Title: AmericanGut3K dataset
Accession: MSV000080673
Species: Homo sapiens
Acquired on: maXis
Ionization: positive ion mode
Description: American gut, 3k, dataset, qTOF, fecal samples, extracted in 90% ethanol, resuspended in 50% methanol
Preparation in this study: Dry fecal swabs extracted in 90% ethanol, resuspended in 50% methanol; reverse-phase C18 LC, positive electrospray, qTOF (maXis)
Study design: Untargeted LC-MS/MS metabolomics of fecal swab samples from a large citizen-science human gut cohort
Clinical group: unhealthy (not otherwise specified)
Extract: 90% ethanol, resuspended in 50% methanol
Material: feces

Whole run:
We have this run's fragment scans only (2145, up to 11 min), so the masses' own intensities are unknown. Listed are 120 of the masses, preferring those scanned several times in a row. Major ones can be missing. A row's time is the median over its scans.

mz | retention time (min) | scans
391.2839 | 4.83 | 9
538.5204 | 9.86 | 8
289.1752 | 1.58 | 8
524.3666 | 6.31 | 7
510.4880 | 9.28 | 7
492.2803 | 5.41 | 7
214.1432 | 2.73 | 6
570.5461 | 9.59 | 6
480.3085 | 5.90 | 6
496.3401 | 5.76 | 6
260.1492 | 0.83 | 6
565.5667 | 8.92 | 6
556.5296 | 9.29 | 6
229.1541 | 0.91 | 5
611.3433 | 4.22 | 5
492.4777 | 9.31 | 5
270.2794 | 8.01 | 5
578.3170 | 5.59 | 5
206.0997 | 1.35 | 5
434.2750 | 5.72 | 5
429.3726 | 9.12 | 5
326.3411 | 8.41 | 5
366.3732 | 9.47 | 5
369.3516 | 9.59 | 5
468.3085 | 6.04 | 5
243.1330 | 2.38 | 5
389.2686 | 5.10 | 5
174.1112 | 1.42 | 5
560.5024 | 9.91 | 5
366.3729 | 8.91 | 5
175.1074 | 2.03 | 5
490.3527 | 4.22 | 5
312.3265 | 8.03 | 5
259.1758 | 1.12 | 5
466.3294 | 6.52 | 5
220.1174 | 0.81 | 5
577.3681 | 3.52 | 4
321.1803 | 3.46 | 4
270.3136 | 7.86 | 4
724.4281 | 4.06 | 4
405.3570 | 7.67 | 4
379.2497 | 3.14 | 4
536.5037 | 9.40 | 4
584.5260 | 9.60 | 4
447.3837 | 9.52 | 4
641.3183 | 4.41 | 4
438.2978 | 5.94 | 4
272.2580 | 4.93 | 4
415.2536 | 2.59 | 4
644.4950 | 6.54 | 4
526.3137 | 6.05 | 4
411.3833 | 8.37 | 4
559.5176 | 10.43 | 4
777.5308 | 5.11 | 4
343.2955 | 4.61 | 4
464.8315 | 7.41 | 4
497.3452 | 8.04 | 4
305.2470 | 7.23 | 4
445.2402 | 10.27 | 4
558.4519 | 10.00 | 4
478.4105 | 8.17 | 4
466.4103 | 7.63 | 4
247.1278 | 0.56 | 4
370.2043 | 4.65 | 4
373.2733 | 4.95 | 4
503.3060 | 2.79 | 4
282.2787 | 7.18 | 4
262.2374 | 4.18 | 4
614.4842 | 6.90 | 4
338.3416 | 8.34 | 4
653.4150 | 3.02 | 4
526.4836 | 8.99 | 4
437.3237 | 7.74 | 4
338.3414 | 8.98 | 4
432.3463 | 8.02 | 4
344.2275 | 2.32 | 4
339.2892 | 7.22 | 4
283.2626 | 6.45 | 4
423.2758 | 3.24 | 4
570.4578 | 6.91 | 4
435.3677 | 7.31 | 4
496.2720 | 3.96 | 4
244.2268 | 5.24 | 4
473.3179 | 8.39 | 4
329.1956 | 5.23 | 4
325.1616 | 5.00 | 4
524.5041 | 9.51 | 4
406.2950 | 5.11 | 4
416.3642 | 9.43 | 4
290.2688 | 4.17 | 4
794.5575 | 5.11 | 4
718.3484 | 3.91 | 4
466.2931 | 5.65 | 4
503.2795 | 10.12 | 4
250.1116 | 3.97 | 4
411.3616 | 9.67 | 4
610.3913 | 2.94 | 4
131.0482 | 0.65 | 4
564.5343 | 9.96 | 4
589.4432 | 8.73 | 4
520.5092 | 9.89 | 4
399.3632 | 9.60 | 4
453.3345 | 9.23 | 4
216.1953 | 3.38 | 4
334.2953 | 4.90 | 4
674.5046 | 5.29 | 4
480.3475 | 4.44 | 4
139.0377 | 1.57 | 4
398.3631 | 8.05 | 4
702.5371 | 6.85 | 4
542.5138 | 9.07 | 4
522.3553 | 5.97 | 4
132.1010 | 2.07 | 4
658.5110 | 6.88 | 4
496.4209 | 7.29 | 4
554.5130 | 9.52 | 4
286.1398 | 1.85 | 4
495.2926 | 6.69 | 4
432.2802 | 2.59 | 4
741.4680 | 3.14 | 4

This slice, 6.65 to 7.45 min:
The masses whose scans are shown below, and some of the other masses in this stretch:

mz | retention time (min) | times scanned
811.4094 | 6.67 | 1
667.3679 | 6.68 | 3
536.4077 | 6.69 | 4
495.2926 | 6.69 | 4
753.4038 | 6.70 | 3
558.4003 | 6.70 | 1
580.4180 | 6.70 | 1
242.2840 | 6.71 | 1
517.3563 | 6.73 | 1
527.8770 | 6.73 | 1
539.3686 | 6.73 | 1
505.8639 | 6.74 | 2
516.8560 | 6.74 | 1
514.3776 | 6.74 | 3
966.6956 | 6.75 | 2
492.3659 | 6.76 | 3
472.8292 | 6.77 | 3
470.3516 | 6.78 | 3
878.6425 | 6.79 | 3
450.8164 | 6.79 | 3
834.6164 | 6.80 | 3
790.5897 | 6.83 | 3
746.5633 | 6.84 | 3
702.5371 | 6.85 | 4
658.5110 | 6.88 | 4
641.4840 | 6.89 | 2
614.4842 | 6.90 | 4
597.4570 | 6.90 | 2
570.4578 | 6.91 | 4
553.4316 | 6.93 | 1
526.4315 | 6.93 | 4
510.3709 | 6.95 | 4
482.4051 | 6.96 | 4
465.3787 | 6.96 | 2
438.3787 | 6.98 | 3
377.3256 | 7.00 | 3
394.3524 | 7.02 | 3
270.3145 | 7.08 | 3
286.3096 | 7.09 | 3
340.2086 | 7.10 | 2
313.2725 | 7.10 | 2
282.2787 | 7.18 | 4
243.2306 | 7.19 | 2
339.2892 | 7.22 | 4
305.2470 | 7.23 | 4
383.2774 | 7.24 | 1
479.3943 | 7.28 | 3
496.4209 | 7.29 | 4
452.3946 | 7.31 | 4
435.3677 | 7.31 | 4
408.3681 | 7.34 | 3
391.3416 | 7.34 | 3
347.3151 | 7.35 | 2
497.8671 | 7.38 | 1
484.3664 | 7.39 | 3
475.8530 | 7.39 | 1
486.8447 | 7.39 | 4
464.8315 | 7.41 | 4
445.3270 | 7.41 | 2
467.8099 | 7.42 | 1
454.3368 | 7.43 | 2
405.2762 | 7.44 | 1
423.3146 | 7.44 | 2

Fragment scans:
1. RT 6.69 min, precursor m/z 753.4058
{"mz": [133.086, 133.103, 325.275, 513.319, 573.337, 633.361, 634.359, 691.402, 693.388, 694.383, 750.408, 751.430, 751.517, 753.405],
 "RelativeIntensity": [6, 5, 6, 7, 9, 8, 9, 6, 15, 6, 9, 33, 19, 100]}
Mass differences fit C6H12O6 to 573.337. Low-mass fragments fit 133.086 C6H13O3+. Commonly read as 133.086 (polyethylene glycol unit), though other structures fit.

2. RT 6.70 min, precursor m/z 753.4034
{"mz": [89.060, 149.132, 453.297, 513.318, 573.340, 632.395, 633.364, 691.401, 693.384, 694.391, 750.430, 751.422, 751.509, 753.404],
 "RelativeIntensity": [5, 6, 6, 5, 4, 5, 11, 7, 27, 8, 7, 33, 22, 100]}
Mass differences fit C6H12O6 to 573.340. Low-mass fragments fit 149.132 C11H17+, 89.060 C4H9O2+. Commonly read as 89.060 (polyethylene glycol unit), though other structures fit.

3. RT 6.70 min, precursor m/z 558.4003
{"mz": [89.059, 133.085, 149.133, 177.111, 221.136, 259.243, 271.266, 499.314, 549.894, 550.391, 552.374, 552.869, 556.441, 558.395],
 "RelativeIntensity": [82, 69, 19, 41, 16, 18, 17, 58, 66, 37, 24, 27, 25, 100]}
Tentative composition C30H56NO8+.

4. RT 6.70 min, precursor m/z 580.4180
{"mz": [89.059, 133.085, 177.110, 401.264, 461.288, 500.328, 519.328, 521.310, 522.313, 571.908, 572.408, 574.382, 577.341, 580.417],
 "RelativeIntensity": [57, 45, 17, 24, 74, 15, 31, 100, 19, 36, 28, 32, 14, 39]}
Low-mass fragments fit 89.059 C4H9O2+. Commonly read as 89.059 (polyethylene glycol unit), though other structures fit.

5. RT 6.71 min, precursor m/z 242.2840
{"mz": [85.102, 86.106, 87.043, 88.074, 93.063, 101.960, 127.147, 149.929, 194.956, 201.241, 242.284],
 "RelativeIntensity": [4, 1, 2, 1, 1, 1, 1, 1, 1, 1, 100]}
The ion is C16H36N+.

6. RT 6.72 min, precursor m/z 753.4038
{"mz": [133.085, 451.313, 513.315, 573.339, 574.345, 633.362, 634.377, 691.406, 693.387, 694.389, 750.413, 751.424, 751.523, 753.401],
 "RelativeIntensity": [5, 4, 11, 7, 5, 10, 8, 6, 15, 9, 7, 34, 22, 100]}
Mass differences fit C6H12O6 to 573.339.

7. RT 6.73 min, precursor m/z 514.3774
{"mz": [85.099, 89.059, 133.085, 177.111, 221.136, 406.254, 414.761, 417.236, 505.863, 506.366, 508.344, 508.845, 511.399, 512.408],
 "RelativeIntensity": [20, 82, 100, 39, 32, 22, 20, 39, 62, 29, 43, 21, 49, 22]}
Low-mass fragments fit 89.059 C4H9O2+. Commonly read as 89.059 (polyethylene glycol unit), though other structures fit.

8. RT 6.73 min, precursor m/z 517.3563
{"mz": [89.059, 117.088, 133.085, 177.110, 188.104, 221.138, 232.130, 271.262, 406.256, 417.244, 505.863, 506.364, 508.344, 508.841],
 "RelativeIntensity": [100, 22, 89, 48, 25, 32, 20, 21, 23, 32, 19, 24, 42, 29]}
Low-mass fragments fit 89.059 C4H9O2+. Commonly read as 89.059 (polyethylene glycol unit), though other structures fit.

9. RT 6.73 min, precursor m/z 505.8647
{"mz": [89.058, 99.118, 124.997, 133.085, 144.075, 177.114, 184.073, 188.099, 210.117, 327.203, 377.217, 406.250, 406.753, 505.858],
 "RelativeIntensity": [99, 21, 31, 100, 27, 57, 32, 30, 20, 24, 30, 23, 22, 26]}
Low-mass fragments fit 144.075 C5H10N3O2+.

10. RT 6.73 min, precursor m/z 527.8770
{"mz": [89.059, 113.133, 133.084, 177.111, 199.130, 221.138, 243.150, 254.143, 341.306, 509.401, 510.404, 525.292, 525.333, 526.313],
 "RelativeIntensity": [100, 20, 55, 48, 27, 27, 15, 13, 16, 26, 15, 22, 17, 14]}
Low-mass fragments fit 113.133 C8H17+, 89.059 C4H9O2+. Commonly read as 89.059 (polyethylene glycol unit), though other structures fit.

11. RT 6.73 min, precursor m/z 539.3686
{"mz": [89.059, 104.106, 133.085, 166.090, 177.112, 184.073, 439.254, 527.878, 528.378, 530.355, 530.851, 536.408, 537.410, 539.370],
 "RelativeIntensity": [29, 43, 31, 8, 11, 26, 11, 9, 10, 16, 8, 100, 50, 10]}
Low-mass fragments fit 104.106 C5H14NO+, 89.059 C4H9O2+. Commonly read as 104.106 (choline), 89.059 (polyethylene glycol unit), though other structures fit.

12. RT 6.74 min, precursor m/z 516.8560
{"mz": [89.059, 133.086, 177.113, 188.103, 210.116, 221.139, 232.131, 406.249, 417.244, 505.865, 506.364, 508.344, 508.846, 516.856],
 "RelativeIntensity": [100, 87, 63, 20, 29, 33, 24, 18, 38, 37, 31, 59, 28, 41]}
Low-mass fragments fit 133.086 C6H13O3+, 89.059 C4H9O2+. Commonly read as 133.086 (polyethylene glycol unit), 89.059 (polyethylene glycol unit), though other structures fit.

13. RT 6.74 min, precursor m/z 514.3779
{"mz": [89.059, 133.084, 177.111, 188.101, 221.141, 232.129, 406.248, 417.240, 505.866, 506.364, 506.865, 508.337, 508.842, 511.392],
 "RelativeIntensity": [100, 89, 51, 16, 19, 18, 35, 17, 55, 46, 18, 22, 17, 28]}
Low-mass fragments fit 89.059 C4H9O2+. Commonly read as 89.059 (polyethylene glycol unit), though other structures fit.

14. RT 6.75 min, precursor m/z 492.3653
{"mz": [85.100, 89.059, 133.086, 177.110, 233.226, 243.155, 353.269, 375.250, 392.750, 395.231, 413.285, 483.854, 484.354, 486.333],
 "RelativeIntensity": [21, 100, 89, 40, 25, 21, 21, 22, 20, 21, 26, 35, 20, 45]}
Low-mass fragments fit 133.086 C6H13O3+, 89.059 C4H9O2+, 85.100 C6H13+. Commonly read as 133.086 (polyethylene glycol unit), 89.059 (polyethylene glycol unit), though other structures fit.

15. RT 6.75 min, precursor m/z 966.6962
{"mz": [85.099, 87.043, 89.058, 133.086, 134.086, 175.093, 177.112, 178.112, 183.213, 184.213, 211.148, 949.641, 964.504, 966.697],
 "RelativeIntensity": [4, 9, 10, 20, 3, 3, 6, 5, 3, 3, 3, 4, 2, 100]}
Low-mass fragments fit 133.086 C6H13O3+, 87.043 C4H7O2+. Commonly read as 133.086 (polyethylene glycol unit), though other structures fit.

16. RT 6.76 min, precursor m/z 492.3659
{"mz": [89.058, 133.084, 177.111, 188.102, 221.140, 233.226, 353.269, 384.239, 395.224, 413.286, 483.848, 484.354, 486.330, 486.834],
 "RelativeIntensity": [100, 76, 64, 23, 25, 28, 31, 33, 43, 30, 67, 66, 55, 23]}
Low-mass fragments fit 89.058 C4H9O2+. Commonly read as 89.058 (polyethylene glycol unit), though other structures fit.

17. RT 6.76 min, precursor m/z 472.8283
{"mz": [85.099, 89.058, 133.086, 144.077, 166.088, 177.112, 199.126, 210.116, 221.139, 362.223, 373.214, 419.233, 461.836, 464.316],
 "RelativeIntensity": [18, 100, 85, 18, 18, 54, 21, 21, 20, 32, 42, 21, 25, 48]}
Low-mass fragments fit 133.086 C6H13O3+, 89.058 C4H9O2+. Commonly read as 133.086 (polyethylene glycol unit), 89.058 (polyethylene glycol unit), though other structures fit.

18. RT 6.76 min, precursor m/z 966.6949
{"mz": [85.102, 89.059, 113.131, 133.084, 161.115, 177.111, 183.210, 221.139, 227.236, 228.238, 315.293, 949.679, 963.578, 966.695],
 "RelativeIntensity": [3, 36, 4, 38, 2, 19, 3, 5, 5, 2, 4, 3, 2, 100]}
Likely formula C47H96O18 ([M+NH4]+, ion C47H100NO18+).
Peak assignments:
- 966.695 precursor
- 227.236 C15H31O+
- 221.139 C13H19NO2+•
- 183.210 C13H27+
- 177.111 C8H17O4+
- 133.084 C6H13O3+
- 113.131 C8H17+
- 89.059 C4H9O2+
- 85.102 C6H13+
Chance of each structure for C47H96O18 [M+NH4]+:
- CCCCCCCCCCCCCOCCOCCOCCOCCOCCOCCOCCOCCOCCOCCOCCOCCOCCOCCOCCOCCOCCO (0.29)
- CC(C)CCCCCCCCCCOCCOCCOCCOCCOCCOCCOCCOCCOCCOCCOCCOCCOCCOCCOCCOCCOCCO (0.11)
- none of these (0.60)

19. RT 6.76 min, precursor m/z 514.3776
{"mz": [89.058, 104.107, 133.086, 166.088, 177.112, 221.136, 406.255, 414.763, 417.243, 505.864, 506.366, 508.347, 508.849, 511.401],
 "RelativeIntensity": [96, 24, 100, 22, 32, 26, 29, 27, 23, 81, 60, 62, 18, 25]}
Low-mass fragments fit 133.086 C6H13O3+, 104.107 C5H14NO+, 89.058 C4H9O2+. Commonly read as 133.086 (polyethylene glycol unit), 104.107 (choline), 89.058 (polyethylene glycol unit), though other structures fit.

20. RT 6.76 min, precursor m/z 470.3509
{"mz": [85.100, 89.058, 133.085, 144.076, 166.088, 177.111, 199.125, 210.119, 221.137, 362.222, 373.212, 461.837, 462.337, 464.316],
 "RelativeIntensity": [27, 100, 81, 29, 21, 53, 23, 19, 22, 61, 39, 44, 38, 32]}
Low-mass fragments fit 89.058 C4H9O2+, 85.100 C6H13+. Commonly read as 89.058 (polyethylene glycol unit), though other structures fit.

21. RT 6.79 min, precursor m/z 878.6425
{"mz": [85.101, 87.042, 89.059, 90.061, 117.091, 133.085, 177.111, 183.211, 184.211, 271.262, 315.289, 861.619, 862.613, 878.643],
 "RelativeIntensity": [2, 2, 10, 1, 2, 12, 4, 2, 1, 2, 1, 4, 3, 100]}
Low-mass fragments fit 117.091 C6H13O2+, 89.059 C4H9O2+, 85.101 C6H13+. Commonly read as 89.059 (polyethylene glycol unit), though other structures fit.

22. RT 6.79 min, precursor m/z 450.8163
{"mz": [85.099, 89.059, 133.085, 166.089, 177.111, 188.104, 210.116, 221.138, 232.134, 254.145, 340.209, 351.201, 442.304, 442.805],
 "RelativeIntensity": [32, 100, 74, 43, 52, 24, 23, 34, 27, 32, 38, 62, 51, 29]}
Low-mass fragments fit 89.059 C4H9O2+. Commonly read as 89.059 (polyethylene glycol unit), though other structures fit.

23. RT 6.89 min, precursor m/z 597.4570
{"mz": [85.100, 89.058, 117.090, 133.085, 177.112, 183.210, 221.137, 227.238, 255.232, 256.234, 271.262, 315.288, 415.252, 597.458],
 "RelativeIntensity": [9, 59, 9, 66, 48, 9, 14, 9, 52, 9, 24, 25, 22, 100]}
Likely formula C31H64O10 ([M+H]+, ion C31H65O10+). Likely class: Organooxygen compounds.
Peak assignments:
- 597.458 precursor
- 415.252 C18H39O10+
- 315.288 C19H39O3+
- 271.262 C17H35O2+
- 255.232 C16H31O2+
- 221.137 C10H21O5+
- 183.210 C13H27+
- 177.112 C8H17O4+
- 133.085 C6H13O3+
- 117.090 C6H13O2+
- 89.058 C4H9O2+
- 85.100 C6H13+
Chance of each structure for C31H64O10 [M+H]+:
- CCCCCCCCCCCCCOCCOCCOCCOCCOCCOCCOCCOCCOCCO (0.32)
- CC(C)CCCCCCCCCCOCCOCCOCCOCCOCCOCCOCCOCCOCCO (0.05)
- CCCCCCCCCCC(C)COCCOCCOCCOCCOCCOCCOCCOCCOCCO (0.04)
- none of these (0.59)

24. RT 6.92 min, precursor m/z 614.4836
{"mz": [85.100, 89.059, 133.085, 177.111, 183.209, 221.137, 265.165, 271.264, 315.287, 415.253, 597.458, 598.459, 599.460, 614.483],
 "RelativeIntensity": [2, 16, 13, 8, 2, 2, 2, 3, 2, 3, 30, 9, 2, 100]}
Elutes with scan 23, and together they fit one molecule, C31H64O10, as [M+H]+ there and [M+NH4]+ here. Tentatively CCCCCCCCCCCCCOCCOCCOCCOCCOCCOCCOCCOCCOCCO or a related isomer (C31H64O10, [M+NH4]+). Likely class: Organooxygen compounds.
Peak assignments:
- 614.483 precursor
- 597.458 C31H65O10+
- 415.253 C18H39O10+
- 315.287 C19H39O3+
- 221.137 C10H21O5+
- 183.209 C13H27+
- 177.111 C8H17O4+
- 133.085 C6H13O3+
- 89.059 C4H9O2+
- 85.100 C6H13+
Chance of each structure for C31H64O10 [M+NH4]+:
- CCCCCCCCCCCCCOCCOCCOCCOCCOCCOCCOCCOCCOCCO (0.37)
- CC(C)CCCCCCCCCCOCCOCCOCCOCCOCCOCCOCCOCCOCCO (0.06)
- CCCCCCCCCCC(C)COCCOCCOCCOCCOCCOCCOCCOCCOCCO (0.04)
- none of these (0.53)

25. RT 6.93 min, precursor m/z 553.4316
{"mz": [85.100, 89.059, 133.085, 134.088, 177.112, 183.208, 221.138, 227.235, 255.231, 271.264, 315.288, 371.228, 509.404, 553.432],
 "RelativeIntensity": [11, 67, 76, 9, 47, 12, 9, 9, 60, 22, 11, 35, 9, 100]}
Likely formula C29H60O9 ([M+H]+, ion C29H61O9+). Likely class: Organooxygen compounds.
Peak assignments:
- 553.432 precursor
- 509.404 C27H57O8+
- 371.228 C16H35O9+
- 315.288 C19H39O3+
- 255.231 C16H31O2+
- 227.235 C15H31O+
- 221.138 C10H21O5+
- 183.208 C13H27+
- 177.112 C8H17O4+
- 133.085 C6H13O3+
- 89.059 C4H9O2+
- 85.100 C6H13+
Chance of each structure for C29H60O9 [M+H]+:
- CCCCCCCCCCCCCOCCOCCOCCOCCOCCOCCOCCOCCO (0.23)
- none of these (0.77)

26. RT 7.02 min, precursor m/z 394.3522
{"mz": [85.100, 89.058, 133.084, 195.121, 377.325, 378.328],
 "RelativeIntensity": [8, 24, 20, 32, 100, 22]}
Likely formula C21H44O5 ([M+NH4]+, ion C21H48NO5+). Likely class: Organooxygen compounds.
Peak assignments:
- 377.325 C21H45O5+
- 195.121 C8H19O5+
- 85.100 C6H13+
Chance of each structure for C21H44O5 [M+NH4]+:
- 2-[2-[2-(2-tridecoxyethoxy)ethoxy]ethoxy]ethanol, CCCCCCCCCCCCCOCCOCCOCCOCCO (0.25)
- 2-[2-[2-[2-(11-methyldodecoxy)ethoxy]ethoxy]ethoxy]ethanol, CC(C)CCCCCCCCCCOCCOCCOCCOCCO (0.03)
- none of these (0.72)

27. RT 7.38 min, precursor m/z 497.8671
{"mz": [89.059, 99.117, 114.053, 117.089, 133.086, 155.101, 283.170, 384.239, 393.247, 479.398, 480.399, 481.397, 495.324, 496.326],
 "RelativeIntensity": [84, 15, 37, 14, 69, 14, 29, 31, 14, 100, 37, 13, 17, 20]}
Low-mass fragments fit 133.086 C6H13O3+, 99.117 C7H15+, 89.059 C4H9O2+. Commonly read as 133.086 (polyethylene glycol unit), 89.059 (polyethylene glycol unit), though other structures fit.

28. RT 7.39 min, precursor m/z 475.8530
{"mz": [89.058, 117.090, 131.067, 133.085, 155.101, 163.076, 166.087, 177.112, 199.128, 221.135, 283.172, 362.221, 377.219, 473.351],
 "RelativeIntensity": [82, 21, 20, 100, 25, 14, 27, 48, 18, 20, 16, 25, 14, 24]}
Low-mass fragments fit 89.058 C4H9O2+. Commonly read as 89.058 (polyethylene glycol unit), though other structures fit.

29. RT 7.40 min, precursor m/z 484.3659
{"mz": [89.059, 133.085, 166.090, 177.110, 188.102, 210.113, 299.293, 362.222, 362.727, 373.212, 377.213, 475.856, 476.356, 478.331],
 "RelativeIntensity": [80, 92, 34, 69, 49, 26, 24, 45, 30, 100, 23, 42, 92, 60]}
Tentative composition C27H50NO6+. A better scan would help confirm this. Much of the strong signal is not assigned to this ion.

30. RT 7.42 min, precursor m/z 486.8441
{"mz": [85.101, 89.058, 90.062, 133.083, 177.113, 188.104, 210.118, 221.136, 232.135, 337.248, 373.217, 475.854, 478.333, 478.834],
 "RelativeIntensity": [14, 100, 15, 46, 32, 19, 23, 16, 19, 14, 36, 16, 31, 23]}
Low-mass fragments fit 89.058 C4H9O2+, 85.101 C6H13+. Commonly read as 89.058 (polyethylene glycol unit), though other structures fit.

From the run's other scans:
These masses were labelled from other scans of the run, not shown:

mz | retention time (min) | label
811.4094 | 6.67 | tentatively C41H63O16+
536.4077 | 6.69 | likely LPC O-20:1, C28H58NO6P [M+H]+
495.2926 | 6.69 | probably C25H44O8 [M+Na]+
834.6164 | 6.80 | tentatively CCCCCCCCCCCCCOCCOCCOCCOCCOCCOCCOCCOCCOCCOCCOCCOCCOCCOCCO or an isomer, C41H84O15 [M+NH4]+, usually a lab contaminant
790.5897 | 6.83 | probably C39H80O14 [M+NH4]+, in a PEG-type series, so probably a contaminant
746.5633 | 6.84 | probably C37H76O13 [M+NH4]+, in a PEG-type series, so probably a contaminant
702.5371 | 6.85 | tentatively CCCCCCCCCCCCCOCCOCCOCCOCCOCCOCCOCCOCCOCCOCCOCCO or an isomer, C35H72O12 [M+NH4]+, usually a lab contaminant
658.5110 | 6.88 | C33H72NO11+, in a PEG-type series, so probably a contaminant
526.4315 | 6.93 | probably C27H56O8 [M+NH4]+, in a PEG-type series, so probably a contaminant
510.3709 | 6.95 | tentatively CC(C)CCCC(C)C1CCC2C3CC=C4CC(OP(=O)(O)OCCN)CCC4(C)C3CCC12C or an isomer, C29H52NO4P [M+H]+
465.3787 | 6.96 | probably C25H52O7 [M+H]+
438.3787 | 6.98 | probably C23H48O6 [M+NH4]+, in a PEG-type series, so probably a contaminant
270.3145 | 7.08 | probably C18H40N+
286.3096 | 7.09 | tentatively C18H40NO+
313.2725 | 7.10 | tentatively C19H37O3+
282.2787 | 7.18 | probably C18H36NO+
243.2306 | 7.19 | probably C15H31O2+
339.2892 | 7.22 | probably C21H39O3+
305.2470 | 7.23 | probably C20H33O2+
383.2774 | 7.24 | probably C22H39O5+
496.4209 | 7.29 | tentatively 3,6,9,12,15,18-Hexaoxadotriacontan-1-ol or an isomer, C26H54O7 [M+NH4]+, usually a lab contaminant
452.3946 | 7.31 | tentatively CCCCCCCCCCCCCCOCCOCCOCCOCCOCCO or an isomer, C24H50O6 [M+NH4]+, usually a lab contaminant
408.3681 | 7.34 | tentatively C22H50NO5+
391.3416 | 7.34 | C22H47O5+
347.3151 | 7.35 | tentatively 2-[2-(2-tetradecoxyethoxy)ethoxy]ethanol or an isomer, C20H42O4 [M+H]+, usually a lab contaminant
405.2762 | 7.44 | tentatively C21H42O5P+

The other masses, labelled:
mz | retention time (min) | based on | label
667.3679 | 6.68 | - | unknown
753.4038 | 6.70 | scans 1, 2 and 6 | unknown
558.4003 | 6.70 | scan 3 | tentatively C30H56NO8+
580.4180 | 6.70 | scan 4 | unknown
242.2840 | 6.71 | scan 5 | probably C16H36N+
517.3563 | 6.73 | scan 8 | unknown
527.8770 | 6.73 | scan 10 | unknown
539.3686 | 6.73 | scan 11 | unknown
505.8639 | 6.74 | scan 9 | unknown
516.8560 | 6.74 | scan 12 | unknown
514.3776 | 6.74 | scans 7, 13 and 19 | unknown
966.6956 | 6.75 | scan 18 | probably C47H96O18 [M+NH4]+
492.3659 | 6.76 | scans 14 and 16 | unknown
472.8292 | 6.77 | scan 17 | unknown
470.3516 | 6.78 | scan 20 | unknown
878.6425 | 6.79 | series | probably an ethoxylated polymer, in a series 44.026 Da apart in neutral mass
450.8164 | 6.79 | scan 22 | unknown
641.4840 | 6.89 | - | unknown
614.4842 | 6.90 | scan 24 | tentatively CCCCCCCCCCCCCOCCOCCOCCOCCOCCOCCOCCOCCOCCO or an isomer, C31H64O10 [M+NH4]+, usually a lab contaminant
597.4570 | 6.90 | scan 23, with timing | probably [M+H]+ of the molecule that gives 614.4842 (tentatively CCCCCCCCCCCCCOCCOCCOCCOCCOCCOCCOCCOCCOCCO or an isomer), usually a lab contaminant
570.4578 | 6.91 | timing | probably [M+NH4]+ of the molecule that gives 553.4316 (C29H60O9)
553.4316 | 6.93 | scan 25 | probably C29H60O9 [M+H]+
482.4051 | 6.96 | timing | probably [M+NH4]+ of the molecule that gives 465.3787 (C25H52O7)
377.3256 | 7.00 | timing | probably [M+H]+ of the molecule that gives 394.3524 (C21H44O5), in a PEG-type series, so probably a contaminant
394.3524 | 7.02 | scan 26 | probably C21H44O5 [M+NH4]+, in a PEG-type series, so probably a contaminant
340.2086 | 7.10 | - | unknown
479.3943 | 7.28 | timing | probably [M+H]+ of the molecule that gives 496.4209 (tentatively 3,6,9,12,15,18-Hexaoxadotriacontan-1-ol or an isomer), usually a lab contaminant
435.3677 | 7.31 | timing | probably [M+H]+ of the molecule that gives 452.3946 (tentatively CCCCCCCCCCCCCCOCCOCCOCCOCCOCCO or an isomer), usually a lab contaminant
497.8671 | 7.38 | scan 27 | unknown
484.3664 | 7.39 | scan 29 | tentatively C27H50NO6+ (the spectrum may be mixed)
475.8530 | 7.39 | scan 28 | unknown
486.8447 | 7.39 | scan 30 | unknown
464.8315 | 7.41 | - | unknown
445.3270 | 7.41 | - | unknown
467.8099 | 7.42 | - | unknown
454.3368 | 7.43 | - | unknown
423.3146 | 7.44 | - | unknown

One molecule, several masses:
- At 6.90 min, 2 masses probably come from one molecule, tentatively CCCCCCCCCCCCCOCCOCCOCCOCCOCCOCCOCCOCCOCCO or an isomer (C31H64O10), usually a lab contaminant: 614.4842 [M+NH4]+ and 597.4570 [M+H]+.
- At 6.93 min, 2 masses probably come from one molecule, C29H60O9: 553.4316 [M+H]+ and 570.4578 [M+NH4]+.
- At 6.96 min, 2 masses probably come from one molecule, C25H52O7: 465.3787 [M+H]+ and 482.4051 [M+NH4]+.
- At 7.02 min, 2 masses probably come from one molecule, C21H44O5, in a PEG-type series, so probably a contaminant: 394.3524 [M+NH4]+ and 377.3256 [M+H]+.
- At 7.29 min, 2 masses probably come from one molecule, tentatively 3,6,9,12,15,18-Hexaoxadotriacontan-1-ol or an isomer (C26H54O7), usually a lab contaminant: 496.4209 [M+NH4]+ and 479.3943 [M+H]+.
- At 7.31 min, 2 masses probably come from one molecule, tentatively CCCCCCCCCCCCCCOCCOCCOCCOCCOCCO or an isomer (C24H50O6), usually a lab contaminant: 452.3946 [M+NH4]+ and 435.3677 [M+H]+.